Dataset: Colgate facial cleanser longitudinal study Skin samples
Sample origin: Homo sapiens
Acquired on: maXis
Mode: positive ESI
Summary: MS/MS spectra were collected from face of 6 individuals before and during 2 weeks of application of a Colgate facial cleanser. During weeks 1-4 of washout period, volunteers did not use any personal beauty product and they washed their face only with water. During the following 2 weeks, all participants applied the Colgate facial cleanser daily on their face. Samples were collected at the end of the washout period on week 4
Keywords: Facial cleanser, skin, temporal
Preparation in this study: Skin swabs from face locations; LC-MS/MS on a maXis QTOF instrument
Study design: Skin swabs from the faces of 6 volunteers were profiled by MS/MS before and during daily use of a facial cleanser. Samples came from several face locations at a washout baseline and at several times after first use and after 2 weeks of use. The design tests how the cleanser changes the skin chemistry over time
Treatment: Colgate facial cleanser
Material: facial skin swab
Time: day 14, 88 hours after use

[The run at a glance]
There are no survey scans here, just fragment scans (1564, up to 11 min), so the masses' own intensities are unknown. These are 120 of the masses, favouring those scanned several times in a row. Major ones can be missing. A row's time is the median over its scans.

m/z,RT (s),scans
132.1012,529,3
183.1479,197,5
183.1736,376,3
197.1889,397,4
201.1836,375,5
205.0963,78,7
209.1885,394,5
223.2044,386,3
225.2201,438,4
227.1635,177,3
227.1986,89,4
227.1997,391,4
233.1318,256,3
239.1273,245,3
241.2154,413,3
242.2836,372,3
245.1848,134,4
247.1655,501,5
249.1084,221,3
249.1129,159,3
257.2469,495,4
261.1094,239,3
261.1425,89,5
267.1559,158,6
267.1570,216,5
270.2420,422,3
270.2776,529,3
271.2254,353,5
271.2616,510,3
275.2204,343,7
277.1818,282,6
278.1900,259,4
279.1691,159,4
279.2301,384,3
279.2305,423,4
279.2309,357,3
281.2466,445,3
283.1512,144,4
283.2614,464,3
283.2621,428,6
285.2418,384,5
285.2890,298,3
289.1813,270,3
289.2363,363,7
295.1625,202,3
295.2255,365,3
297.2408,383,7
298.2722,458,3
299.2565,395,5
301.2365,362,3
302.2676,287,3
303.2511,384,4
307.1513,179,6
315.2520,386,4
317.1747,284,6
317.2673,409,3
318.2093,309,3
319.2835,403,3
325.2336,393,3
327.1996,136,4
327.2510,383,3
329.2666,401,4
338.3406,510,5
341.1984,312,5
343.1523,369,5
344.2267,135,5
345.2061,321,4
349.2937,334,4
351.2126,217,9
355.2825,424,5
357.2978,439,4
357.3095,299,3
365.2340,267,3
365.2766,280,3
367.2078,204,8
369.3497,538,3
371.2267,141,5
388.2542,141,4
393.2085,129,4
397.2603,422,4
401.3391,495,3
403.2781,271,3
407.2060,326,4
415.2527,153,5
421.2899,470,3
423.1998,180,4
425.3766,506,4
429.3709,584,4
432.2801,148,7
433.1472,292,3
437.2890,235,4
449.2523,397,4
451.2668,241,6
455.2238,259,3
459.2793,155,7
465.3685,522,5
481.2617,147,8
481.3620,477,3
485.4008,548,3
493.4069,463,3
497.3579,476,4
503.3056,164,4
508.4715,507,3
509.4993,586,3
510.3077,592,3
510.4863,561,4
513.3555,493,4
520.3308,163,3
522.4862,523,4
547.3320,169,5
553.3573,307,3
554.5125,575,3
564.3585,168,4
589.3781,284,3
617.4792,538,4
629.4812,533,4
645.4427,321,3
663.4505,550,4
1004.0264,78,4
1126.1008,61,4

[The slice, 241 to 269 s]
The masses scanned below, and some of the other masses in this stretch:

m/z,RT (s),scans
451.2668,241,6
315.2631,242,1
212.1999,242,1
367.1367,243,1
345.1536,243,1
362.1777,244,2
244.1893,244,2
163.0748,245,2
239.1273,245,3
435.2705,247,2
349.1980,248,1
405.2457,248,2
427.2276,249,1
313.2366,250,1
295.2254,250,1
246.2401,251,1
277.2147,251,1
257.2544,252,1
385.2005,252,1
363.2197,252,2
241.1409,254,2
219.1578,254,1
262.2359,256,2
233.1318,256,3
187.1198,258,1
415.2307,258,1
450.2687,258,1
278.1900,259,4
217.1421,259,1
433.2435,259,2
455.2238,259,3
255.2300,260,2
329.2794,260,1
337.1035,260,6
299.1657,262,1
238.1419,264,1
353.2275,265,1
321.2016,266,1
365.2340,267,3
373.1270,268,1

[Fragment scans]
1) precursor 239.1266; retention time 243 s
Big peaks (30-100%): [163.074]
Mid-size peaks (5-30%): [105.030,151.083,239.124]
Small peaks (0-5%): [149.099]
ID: The ion is C13H19O4+. This scan alone may not settle the call. Some main peaks are unassigned, so the spectrum may be mixed.

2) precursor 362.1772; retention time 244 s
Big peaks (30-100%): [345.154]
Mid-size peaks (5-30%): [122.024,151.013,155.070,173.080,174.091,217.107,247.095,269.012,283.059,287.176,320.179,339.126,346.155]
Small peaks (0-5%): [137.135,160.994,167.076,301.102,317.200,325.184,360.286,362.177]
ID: Unknown.

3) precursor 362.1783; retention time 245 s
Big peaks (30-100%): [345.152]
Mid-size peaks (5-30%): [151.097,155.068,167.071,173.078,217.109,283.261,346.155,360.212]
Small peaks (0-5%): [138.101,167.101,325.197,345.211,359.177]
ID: Losses from the precursor: NH3 to 345.152.

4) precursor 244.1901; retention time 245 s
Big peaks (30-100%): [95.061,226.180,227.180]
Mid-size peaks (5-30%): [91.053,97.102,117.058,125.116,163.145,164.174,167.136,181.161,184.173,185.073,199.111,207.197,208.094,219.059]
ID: C13H26NO3+; most likely C13H25NO3 as [M+H]+. No structure assigned.

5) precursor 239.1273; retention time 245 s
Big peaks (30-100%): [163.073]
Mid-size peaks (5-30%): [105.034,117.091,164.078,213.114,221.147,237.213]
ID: The ion is C13H19O4+. This scan alone may not settle the call. Some main peaks are unassigned, so the spectrum may be mixed.

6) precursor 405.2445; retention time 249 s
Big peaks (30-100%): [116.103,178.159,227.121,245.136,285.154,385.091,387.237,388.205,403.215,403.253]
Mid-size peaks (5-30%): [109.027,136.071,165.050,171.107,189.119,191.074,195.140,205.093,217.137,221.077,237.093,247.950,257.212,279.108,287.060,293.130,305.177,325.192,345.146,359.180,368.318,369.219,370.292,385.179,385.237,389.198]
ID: Best ion formula, uncertain: C20H37O8+. This scan alone may not settle the call. Some main peaks are unassigned, so the spectrum may be mixed.

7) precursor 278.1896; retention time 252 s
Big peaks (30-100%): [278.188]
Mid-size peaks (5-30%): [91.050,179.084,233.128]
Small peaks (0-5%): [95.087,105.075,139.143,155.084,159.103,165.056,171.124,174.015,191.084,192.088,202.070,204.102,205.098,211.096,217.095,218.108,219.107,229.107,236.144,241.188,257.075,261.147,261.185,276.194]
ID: The ion is C20H24N+.

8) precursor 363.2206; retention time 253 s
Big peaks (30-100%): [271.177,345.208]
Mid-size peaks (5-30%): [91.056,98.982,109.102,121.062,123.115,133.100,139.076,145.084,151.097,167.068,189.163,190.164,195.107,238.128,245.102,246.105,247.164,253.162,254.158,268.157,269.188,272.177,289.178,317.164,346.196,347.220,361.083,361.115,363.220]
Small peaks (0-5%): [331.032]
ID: Losses from the precursor: NH3 to 346.196, H2O to 345.208. Fragments with one fitting formula: 109.102 C8H13+.

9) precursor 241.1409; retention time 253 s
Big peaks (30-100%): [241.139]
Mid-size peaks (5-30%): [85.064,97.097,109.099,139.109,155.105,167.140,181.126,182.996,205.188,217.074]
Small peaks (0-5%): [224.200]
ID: Best ion formula, uncertain: C11H22NaO4+.
Annotated peaks: 241.139: precursor | 167.140: C9H20NaO+ loss of C2H2O3 | 155.105: C7H16NaO2+ loss of C4H6O2 | 139.109: C7H16NaO+ | 85.064: C5H9O+
Structure candidates for C11H22O4 [M+Na]+, most likely first: 2-(dimethoxymethyl)-6-methoxy-2,5-dimethyloxane, COC1OC(C)(C(OC)OC)CCC1C (0.11) | something else (0.89)

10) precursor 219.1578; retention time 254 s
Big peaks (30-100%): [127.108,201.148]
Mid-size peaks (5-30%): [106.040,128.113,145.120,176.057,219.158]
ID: Probably MG 8:0, C11H22O4, as [M+H]+. This scan alone may not settle the call.
Annotated peaks: 219.158: precursor | 201.148: C11H21O3+ loss of H2O

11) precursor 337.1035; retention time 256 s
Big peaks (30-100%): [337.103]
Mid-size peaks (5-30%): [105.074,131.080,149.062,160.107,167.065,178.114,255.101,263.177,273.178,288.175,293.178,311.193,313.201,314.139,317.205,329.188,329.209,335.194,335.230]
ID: Best ion formula, uncertain: C18H18NaO5+. Another ion of the same compound would help confirm this. Some main peaks are unassigned, so the spectrum may be mixed.

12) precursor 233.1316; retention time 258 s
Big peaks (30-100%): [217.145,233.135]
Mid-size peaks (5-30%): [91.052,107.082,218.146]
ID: Best ion formula, uncertain: C18H17+. This scan alone may not settle the call. Some main peaks are unassigned, so the spectrum may be mixed.

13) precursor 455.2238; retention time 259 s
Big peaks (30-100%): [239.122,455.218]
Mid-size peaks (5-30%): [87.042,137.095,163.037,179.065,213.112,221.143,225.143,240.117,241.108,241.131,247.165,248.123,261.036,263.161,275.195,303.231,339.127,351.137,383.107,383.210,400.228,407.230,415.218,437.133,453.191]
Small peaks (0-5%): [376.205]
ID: Best ion formula, uncertain: C21H36NaO9+. Another ion of the same compound would help confirm this.

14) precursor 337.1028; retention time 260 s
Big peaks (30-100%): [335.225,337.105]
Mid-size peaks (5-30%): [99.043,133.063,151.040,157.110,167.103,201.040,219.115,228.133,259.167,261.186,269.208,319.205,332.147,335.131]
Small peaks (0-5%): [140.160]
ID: Best ion formula, uncertain: C18H18NaO5+. Another ion of the same compound would help confirm this.

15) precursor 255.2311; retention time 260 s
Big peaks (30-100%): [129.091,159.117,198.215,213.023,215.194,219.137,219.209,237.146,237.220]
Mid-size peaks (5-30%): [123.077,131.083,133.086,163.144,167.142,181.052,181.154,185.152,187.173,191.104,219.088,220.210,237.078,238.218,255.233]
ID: C16H31O2+; most likely C16H30O2 as [M+H]+. No structure assigned. Some main peaks are unassigned, so the spectrum may be mixed.

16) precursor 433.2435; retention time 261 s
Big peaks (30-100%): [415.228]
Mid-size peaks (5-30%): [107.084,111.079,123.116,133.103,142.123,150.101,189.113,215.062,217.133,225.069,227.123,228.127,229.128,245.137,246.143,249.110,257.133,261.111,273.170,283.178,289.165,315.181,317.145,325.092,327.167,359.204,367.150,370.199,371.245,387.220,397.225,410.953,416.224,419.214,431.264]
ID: Best ion formula, uncertain: C21H37O9+. This scan alone may not settle the call.

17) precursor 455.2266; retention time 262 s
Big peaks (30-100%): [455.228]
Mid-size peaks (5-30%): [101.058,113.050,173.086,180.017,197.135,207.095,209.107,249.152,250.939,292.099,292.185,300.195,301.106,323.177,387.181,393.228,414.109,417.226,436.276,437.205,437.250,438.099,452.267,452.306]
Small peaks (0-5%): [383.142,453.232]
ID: Best ion formula, uncertain: C21H36NaO9+. Another ion of the same compound would help confirm this.

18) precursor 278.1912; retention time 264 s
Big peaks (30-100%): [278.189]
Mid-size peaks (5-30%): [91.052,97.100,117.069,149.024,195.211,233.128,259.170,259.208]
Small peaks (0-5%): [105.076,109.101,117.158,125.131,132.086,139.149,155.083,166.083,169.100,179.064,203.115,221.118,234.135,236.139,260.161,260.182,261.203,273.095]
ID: The ion is C20H24N+. This scan alone may not settle the call.

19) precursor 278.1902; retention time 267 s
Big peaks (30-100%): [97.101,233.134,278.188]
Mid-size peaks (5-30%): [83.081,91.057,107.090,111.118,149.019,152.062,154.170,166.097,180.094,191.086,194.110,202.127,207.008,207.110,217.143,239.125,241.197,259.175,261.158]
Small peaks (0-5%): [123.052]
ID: Best ion formula, uncertain: C20H24N+.

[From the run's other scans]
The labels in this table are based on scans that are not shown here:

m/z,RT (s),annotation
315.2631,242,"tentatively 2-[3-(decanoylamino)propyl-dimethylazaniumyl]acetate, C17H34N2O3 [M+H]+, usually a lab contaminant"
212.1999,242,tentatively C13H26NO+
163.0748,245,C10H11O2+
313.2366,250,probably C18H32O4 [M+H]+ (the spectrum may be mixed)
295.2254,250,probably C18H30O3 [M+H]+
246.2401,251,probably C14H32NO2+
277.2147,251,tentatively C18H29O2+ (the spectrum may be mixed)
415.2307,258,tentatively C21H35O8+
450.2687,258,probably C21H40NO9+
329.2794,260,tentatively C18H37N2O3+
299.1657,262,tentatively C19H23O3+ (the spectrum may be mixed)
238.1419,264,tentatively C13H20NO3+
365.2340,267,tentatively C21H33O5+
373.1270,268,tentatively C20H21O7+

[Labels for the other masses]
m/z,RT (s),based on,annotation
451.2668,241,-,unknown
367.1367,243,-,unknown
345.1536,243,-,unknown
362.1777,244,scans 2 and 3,unknown
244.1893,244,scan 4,probably C13H25NO3 [M+H]+
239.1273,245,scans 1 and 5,probably C13H19O4+ (the spectrum may be mixed)
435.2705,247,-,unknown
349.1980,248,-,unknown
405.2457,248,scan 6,tentatively C20H37O8+ (the spectrum may be mixed)
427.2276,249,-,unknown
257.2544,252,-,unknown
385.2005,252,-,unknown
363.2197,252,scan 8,unknown
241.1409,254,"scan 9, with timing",probably [M+Na]+ of the molecule that gives 219.1578 (likely MG 8:0)
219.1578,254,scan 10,"likely MG 8:0, C11H22O4 [M+H]+"
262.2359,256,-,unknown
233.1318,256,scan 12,tentatively C18H17+ (the spectrum may be mixed)
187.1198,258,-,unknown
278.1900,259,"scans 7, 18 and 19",probably C20H24N+
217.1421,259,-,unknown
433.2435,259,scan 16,tentatively C21H37O9+
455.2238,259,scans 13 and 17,tentatively C21H36NaO9+
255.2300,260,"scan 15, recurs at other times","probably C16H30O2 [M+H]+ (the spectrum may be mixed) (perhaps background, or a peak's tail)"
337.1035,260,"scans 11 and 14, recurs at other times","tentatively C18H18NaO5+ (the spectrum may be mixed) (perhaps background, or a peak's tail)"
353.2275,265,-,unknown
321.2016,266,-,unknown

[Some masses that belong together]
- At 254 s, 2 masses probably come from one molecule, likely MG 8:0 (C11H22O4): 219.1578 [M+H]+ and 241.1409 [M+Na]+.